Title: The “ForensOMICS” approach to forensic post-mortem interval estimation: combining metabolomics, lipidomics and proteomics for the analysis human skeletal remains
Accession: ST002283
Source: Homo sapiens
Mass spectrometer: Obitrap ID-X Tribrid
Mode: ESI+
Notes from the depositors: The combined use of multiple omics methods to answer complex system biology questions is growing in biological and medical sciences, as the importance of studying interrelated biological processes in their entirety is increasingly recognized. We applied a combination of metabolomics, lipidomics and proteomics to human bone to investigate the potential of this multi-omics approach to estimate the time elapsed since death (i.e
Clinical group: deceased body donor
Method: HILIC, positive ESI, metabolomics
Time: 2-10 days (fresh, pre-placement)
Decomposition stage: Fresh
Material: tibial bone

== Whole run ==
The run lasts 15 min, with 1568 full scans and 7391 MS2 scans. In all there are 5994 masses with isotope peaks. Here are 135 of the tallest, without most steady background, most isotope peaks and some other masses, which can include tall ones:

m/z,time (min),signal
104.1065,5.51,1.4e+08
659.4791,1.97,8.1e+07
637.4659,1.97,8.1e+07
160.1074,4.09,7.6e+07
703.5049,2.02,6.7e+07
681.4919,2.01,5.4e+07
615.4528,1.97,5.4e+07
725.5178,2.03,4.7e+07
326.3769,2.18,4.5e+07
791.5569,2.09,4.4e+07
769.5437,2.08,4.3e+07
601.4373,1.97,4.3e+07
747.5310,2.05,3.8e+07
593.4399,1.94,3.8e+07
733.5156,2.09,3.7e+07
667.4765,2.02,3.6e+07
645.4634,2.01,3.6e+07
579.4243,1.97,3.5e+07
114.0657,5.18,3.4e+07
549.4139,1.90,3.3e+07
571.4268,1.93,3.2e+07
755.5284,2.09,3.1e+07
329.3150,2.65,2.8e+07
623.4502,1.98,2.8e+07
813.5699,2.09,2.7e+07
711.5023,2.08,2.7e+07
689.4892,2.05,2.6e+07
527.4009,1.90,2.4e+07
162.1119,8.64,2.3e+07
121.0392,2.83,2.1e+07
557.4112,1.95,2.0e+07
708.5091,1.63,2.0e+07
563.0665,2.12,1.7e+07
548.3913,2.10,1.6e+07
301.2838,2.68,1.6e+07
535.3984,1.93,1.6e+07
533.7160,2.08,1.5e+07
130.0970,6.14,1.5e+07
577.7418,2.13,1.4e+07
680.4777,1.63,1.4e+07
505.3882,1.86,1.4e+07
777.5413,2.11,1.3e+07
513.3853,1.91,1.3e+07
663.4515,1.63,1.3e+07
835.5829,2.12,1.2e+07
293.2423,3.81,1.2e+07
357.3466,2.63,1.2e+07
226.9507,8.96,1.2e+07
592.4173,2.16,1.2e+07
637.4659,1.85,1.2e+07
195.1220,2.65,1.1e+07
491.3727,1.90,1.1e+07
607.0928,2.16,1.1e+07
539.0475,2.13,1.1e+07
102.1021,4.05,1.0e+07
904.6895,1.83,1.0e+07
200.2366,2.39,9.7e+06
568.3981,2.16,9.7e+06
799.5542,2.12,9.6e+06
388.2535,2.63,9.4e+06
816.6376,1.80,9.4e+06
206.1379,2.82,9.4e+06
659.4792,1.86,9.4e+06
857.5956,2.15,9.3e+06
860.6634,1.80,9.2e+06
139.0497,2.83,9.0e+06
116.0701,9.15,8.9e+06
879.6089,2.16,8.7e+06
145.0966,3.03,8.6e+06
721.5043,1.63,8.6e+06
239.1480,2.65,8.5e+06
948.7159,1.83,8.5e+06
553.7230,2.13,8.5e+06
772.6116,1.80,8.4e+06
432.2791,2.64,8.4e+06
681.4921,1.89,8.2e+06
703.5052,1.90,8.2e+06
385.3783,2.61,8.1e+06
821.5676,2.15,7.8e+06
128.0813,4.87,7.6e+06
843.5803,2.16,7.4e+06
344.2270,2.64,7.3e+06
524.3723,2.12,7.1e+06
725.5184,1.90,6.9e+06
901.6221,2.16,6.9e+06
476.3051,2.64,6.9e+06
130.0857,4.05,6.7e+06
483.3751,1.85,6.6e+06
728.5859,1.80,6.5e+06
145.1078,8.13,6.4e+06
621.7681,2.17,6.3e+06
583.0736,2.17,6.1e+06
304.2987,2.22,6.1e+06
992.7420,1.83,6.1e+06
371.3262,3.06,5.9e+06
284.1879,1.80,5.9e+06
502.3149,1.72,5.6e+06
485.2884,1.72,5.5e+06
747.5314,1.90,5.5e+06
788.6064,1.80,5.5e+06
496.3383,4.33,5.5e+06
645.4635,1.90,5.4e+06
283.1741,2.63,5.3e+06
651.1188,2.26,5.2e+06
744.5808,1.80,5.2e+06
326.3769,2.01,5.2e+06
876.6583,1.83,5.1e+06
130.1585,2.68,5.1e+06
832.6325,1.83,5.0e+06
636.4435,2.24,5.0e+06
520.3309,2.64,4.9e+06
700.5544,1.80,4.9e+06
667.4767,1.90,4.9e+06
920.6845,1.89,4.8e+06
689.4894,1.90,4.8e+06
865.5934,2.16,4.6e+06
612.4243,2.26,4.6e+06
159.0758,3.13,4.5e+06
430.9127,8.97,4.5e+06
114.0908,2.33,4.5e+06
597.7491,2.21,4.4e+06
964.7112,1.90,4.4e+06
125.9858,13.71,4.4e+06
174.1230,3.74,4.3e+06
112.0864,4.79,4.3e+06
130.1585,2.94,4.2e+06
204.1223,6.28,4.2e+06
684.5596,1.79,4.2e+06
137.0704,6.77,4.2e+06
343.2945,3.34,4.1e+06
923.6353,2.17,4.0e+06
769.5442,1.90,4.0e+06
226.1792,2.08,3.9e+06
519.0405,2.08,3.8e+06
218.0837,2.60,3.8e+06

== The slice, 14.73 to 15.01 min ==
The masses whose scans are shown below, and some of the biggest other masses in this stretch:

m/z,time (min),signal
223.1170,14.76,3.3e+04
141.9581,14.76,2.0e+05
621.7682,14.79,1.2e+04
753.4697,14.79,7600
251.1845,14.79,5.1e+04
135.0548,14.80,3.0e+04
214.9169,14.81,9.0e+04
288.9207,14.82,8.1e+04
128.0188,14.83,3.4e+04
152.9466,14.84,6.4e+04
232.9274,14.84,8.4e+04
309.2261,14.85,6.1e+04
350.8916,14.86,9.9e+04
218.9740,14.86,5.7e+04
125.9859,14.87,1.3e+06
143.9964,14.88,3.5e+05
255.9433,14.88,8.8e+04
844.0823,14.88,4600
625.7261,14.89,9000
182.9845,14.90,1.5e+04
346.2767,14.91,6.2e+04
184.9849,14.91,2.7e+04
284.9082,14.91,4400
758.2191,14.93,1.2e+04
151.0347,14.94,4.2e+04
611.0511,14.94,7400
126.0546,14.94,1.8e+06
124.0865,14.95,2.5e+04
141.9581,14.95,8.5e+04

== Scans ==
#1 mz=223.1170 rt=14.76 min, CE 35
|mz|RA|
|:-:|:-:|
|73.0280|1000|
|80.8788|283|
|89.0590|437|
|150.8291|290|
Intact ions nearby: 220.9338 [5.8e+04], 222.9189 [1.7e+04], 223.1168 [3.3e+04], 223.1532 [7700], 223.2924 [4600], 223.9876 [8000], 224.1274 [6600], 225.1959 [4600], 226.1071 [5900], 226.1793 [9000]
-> Ion formula C9H19O6+; adduct and structure open. Confidence 0.96.
Fragment ions: 89.0590: C4H9O2+; 73.0280: C3H5O2+

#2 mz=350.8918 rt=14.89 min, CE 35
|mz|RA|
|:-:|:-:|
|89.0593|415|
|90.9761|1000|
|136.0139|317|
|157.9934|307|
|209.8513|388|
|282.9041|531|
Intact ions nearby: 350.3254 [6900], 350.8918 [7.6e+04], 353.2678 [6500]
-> Reads as inorganic or metal-containing ion. A better scan would help confirm this. Confidence 0.78.

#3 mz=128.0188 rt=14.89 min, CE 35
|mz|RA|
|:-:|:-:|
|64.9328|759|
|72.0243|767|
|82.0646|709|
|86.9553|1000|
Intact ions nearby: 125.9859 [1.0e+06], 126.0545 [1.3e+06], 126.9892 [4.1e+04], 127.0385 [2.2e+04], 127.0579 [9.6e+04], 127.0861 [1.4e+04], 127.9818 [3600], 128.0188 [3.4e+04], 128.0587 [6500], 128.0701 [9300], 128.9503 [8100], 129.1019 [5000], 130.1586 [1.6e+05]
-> Reads as inorganic or metal-containing ion. A better scan would help confirm this. Confidence 0.78.

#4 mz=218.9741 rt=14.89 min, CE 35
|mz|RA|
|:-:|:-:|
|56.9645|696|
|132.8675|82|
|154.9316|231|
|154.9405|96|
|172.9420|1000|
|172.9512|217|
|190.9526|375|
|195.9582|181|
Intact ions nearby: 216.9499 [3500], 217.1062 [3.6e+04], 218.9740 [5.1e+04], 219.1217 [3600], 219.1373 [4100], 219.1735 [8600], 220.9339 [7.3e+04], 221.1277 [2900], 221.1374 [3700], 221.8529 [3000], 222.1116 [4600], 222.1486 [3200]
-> Reads as inorganic or metal-containing ion. Confidence 0.80.

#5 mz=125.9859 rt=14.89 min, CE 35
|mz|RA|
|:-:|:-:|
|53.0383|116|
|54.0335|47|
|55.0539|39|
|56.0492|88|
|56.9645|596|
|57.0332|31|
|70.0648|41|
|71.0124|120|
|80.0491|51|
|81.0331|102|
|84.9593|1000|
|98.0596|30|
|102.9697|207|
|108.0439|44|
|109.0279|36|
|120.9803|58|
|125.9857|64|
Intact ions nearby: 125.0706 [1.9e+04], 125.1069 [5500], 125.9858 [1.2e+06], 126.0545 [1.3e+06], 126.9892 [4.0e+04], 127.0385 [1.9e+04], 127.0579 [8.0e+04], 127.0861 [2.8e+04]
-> Reads as calcium adduct ion (CaC3H4NO2+). Confidence 0.65. The spectrum may be mixed.

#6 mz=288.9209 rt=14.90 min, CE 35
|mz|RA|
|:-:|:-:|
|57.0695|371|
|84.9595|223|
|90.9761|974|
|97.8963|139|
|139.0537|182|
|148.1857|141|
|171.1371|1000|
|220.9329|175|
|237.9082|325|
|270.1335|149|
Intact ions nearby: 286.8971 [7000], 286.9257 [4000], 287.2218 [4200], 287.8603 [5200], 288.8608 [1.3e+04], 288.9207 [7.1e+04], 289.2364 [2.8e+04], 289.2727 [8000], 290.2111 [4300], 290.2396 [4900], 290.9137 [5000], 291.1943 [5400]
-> No annotation.

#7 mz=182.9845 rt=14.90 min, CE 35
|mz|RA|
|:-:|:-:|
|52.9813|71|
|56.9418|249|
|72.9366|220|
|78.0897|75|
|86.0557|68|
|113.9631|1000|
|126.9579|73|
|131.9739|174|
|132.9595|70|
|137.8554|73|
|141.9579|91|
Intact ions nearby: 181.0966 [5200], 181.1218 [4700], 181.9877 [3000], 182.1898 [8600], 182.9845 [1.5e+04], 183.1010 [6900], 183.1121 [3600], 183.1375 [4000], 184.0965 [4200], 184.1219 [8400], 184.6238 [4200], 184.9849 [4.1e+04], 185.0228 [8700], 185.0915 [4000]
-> Reads as inorganic or metal-containing ion. Confidence 0.80.

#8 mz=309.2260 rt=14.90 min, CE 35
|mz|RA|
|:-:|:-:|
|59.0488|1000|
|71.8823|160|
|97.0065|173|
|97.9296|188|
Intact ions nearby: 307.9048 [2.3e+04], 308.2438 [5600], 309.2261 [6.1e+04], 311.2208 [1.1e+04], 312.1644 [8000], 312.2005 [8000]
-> Tentatively PPG (5), CC(O)COC(C)COC(C)COC(C)COC(C)CO or a related isomer (C15H32O6, [M+H]+). Confidence 0.54.
Structure candidates for C15H32O6 [M+H]+, most likely first: 0.47 PPG (5), CC(O)COC(C)COC(C)COC(C)COC(C)CO; 0.53 not listed
Fragment ions: 59.0488: C3H7O+

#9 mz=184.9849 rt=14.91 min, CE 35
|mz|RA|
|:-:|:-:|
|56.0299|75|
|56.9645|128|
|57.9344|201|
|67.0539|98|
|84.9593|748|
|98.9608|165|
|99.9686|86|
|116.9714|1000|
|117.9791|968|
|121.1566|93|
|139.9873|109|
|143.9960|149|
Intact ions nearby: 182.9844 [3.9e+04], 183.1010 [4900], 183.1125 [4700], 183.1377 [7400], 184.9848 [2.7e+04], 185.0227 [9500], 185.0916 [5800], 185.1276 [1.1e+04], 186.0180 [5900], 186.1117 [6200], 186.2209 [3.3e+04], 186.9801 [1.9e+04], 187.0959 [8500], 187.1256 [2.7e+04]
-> Reads as inorganic or metal-containing ion. Confidence 0.80.

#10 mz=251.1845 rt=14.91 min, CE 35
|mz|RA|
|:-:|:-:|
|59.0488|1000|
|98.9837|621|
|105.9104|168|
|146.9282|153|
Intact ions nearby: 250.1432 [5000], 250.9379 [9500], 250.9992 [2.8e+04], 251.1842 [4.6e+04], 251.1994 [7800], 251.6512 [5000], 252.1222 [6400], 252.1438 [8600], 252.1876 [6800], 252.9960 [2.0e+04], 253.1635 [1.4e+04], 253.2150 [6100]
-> [M+H]+ of C12H26O5; best candidate, uncertain: Tetrapropylene glycol, CC(O)COC(C)COC(C)COC(C)CO. A better scan would help confirm this. Confidence 0.51. The spectrum may be mixed.
Structure candidates for C12H26O5 [M+H]+, most likely first: 0.51 Tetrapropylene glycol, CC(O)COC(C)COC(C)COC(C)CO; 0.09 CC(O)COC(C)COCC(C)OCC(C)O; 0.05 CCC(O)OC(C)COCC(C)OC(O)CC; 0.35 not listed
Fragment ions: 59.0488: C3H7O+

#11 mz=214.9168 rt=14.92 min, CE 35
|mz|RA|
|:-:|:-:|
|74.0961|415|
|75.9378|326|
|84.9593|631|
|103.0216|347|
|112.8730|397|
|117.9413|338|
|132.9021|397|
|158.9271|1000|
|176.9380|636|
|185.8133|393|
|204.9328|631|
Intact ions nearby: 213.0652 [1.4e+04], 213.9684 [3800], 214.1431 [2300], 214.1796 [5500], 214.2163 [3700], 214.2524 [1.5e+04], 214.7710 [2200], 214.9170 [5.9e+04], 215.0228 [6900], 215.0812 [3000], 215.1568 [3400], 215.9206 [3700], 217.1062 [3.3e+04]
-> Reads as inorganic or metal-containing ion. Confidence 0.65.

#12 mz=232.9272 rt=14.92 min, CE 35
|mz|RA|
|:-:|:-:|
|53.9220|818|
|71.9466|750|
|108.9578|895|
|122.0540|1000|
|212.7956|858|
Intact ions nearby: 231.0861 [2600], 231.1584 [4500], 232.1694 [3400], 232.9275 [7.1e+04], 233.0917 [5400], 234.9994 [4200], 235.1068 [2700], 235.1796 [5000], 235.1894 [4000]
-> Reads as inorganic or metal-containing ion. Confidence 0.65.

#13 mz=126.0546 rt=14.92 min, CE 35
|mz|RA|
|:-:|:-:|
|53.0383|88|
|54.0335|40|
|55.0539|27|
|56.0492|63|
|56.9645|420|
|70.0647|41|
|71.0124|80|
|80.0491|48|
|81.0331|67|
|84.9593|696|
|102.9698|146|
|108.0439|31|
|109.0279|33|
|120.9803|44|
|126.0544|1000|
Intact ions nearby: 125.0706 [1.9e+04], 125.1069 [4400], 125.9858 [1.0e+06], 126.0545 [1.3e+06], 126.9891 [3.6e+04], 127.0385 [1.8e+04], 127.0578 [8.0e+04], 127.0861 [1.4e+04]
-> Ion formula C6H8NO2+; adduct and structure open. Some main peaks are unassigned, so the spectrum may be mixed.

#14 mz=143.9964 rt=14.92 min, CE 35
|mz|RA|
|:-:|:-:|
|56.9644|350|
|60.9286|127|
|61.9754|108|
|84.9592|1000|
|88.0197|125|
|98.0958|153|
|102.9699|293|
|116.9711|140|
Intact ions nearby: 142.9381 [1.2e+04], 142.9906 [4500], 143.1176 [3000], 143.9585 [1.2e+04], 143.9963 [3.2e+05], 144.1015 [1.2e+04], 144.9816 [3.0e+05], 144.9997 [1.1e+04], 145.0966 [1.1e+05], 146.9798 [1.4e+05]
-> Reads as inorganic or metal-containing ion. A better scan would help confirm this. Confidence 0.78.

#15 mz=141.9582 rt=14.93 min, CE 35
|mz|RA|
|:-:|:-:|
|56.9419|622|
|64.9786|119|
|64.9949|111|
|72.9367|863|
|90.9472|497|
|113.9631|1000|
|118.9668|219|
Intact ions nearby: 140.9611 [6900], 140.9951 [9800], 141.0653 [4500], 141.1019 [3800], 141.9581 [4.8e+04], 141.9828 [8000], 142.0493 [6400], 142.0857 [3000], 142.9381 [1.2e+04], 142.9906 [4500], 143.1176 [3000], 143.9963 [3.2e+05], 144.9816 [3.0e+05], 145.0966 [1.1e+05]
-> Reads as inorganic or metal-containing ion. Confidence 0.80.

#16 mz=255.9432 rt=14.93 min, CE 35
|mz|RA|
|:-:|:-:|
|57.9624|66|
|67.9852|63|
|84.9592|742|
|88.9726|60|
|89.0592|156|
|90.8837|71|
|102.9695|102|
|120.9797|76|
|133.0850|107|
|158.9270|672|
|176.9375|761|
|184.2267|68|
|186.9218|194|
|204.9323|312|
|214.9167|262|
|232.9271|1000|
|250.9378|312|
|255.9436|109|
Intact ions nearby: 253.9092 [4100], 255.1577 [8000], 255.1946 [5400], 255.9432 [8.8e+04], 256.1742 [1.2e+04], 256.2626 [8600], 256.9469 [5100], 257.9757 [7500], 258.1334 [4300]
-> Reads as inorganic or metal-containing ion. Confidence 0.80.

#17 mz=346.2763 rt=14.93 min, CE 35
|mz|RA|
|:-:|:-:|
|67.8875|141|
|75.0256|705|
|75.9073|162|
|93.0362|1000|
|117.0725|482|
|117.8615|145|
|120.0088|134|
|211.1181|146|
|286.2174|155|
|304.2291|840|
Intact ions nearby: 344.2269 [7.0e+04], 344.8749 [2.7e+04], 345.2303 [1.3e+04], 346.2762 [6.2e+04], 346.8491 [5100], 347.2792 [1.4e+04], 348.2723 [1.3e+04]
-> Neutral losses: C3H6 to 304.2291. Candidate ion formulas, none certain: C19H40NO2S+ 0.22.

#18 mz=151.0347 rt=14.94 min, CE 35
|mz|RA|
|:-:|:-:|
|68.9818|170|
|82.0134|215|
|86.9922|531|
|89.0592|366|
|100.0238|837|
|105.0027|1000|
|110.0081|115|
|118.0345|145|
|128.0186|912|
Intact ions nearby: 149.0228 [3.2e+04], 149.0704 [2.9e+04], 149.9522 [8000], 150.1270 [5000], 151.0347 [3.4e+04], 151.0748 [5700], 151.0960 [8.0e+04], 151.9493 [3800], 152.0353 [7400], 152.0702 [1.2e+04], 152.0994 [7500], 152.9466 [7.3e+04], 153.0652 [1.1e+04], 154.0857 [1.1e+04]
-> Reads as magnesium adduct ion (MgC5H7N2O2+). Confidence 0.79. The spectrum may be mixed.

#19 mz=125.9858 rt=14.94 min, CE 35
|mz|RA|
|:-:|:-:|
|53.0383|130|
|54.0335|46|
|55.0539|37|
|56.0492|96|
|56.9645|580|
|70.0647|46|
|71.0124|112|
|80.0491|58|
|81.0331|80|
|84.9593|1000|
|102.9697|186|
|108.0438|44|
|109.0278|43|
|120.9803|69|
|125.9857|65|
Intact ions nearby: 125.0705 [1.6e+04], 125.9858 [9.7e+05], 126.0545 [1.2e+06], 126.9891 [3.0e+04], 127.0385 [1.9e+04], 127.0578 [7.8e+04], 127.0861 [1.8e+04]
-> Reads as calcium adduct ion (CaC3H4NO2+). Confidence 0.65. The spectrum may be mixed.

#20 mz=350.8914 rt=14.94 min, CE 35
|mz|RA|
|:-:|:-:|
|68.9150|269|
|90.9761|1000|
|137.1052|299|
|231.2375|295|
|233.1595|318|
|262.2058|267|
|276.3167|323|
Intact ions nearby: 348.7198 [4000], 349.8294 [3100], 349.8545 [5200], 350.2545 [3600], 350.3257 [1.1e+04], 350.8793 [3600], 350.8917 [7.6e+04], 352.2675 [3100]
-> Reads as inorganic or metal-containing ion. A better scan would help confirm this. Confidence 0.78.

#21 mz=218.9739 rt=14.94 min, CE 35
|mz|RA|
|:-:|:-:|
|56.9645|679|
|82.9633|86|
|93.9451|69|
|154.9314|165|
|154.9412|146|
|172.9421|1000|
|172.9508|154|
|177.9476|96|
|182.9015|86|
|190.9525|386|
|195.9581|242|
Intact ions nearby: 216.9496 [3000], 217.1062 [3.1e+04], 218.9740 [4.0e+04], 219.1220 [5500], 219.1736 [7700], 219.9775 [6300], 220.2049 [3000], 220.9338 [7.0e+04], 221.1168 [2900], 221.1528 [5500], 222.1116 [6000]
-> Reads as inorganic or metal-containing ion. Confidence 0.80.

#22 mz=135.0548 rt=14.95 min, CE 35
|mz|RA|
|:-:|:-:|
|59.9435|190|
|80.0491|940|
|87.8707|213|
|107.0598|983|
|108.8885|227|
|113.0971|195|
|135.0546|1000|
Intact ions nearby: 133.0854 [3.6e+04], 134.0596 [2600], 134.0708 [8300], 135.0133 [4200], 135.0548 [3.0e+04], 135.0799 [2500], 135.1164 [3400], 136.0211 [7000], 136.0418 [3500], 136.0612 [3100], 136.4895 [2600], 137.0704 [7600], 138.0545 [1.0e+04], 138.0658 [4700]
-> C7H7N2O+; most likely C7H6N2O as [M+H]+. No structure assigned. Confidence 0.81.
Structure candidates for C7H6N2O [M+H]+, most likely first: 0.10 3-(5-methyl-1H-imidazol-4-yl)prop-2-ynal, Cc1[nH]cnc1C#CC=O; 0.05 4H-pyrrolo[1,2-a]pyrazin-3-one, O=C1Cn2cccc2C=N1; 0.04 3-(1-methylimidazol-4-yl)prop-2-ynal, Cn1cnc(C#CC=O)c1; 0.81 not listed
Fragment ions: 135.0546: precursor; 107.0598: C6H7N2+ (loss of CO); 80.0491: C5H6N+ (loss of C2HNO)

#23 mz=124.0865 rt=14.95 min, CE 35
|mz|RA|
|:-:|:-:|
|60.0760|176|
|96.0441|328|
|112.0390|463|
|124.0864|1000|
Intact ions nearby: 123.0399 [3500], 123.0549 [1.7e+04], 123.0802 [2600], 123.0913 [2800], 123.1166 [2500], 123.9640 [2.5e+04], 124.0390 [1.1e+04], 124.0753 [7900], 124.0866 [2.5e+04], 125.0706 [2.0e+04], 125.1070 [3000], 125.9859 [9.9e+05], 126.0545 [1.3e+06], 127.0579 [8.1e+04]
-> Ion formula C6H10N3+; adduct and structure open. A better scan would help confirm this. The spectrum may be mixed.

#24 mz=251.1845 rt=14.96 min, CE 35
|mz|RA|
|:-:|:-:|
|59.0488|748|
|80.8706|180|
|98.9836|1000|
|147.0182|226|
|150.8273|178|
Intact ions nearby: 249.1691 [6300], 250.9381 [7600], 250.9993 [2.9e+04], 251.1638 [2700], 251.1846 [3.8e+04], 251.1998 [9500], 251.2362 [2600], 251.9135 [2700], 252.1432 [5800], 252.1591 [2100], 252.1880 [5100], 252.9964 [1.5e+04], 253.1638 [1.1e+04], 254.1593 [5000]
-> Ion formula C12H27O5+; adduct and structure open. A better scan would help confirm this. Some main peaks are unassigned, so the spectrum may be mixed. The spectrum may be mixed.

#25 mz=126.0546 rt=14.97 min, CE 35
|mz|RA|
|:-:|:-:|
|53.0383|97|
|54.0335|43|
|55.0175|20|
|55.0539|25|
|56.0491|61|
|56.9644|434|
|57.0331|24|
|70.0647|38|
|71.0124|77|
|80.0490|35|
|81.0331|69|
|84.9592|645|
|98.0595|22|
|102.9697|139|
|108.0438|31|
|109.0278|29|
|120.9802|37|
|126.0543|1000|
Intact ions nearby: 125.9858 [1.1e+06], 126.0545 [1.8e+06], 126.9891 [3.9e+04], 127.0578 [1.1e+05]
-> Ion formula C6H8NO2+; adduct and structure open. Some main peaks are unassigned, so the spectrum may be mixed.

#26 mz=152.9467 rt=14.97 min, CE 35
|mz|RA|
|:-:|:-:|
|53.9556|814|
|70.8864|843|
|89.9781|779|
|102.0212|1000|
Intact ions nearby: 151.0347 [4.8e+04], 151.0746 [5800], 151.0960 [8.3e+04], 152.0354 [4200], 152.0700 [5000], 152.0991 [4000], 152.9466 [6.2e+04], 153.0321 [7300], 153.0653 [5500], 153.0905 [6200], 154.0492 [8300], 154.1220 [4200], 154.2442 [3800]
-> Reads as inorganic or metal-containing ion. Confidence 0.65.

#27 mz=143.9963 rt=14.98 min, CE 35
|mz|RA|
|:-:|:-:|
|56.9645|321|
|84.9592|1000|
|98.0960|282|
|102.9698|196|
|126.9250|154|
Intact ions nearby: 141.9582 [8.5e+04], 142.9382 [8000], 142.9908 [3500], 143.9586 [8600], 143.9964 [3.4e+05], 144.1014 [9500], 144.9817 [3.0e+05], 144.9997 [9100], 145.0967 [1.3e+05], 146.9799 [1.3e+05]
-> Reads as inorganic or metal-containing ion. Confidence 0.65.

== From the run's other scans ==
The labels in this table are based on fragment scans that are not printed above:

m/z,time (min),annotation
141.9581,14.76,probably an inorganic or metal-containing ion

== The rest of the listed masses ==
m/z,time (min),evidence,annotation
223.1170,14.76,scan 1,C9H19O6+
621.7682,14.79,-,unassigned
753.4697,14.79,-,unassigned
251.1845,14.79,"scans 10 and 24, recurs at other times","tentatively Tetrapropylene glycol, C12H26O5 [M+H]+ (the spectrum may be mixed), usually a lab contaminant (perhaps background, or a peak's tail)"
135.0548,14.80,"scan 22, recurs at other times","probably C7H6N2O [M+H]+ (perhaps background, or a peak's tail)"
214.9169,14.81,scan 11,probably an inorganic or metal-containing ion
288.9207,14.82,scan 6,unassigned
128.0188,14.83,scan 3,probably an inorganic or metal-containing ion
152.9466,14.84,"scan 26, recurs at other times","probably an inorganic or metal-containing ion (perhaps background, or a peak's tail)"
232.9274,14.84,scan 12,probably an inorganic or metal-containing ion
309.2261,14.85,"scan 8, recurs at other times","tentatively PPG (5) or an isomer, C15H32O6 [M+H]+, usually a lab contaminant (perhaps background, or a peak's tail)"
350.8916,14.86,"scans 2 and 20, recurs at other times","probably an inorganic or metal-containing ion (perhaps background, or a peak's tail)"
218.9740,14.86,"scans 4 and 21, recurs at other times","probably an inorganic or metal-containing ion (perhaps background, or a peak's tail)"
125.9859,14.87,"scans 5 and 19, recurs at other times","probably a calcium adduct ion (perhaps background, or a peak's tail)"
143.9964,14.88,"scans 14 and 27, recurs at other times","probably an inorganic or metal-containing ion (perhaps background, or a peak's tail)"
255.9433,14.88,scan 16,probably an inorganic or metal-containing ion
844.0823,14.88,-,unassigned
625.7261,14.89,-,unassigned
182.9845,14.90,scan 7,probably an inorganic or metal-containing ion
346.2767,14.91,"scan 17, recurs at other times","unassigned (perhaps background, or a peak's tail)"
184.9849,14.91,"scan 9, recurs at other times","probably an inorganic or metal-containing ion (perhaps background, or a peak's tail)"
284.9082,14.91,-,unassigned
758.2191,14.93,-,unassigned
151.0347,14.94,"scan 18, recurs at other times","probably a magnesium adduct ion (perhaps background, or a peak's tail)"
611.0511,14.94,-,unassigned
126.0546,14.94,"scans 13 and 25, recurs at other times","probably C6H8NO2+ (the spectrum may be mixed) (perhaps background, or a peak's tail)"
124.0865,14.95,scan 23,probably C6H10N3+ (the spectrum may be mixed)
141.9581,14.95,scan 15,probably an inorganic or metal-containing ion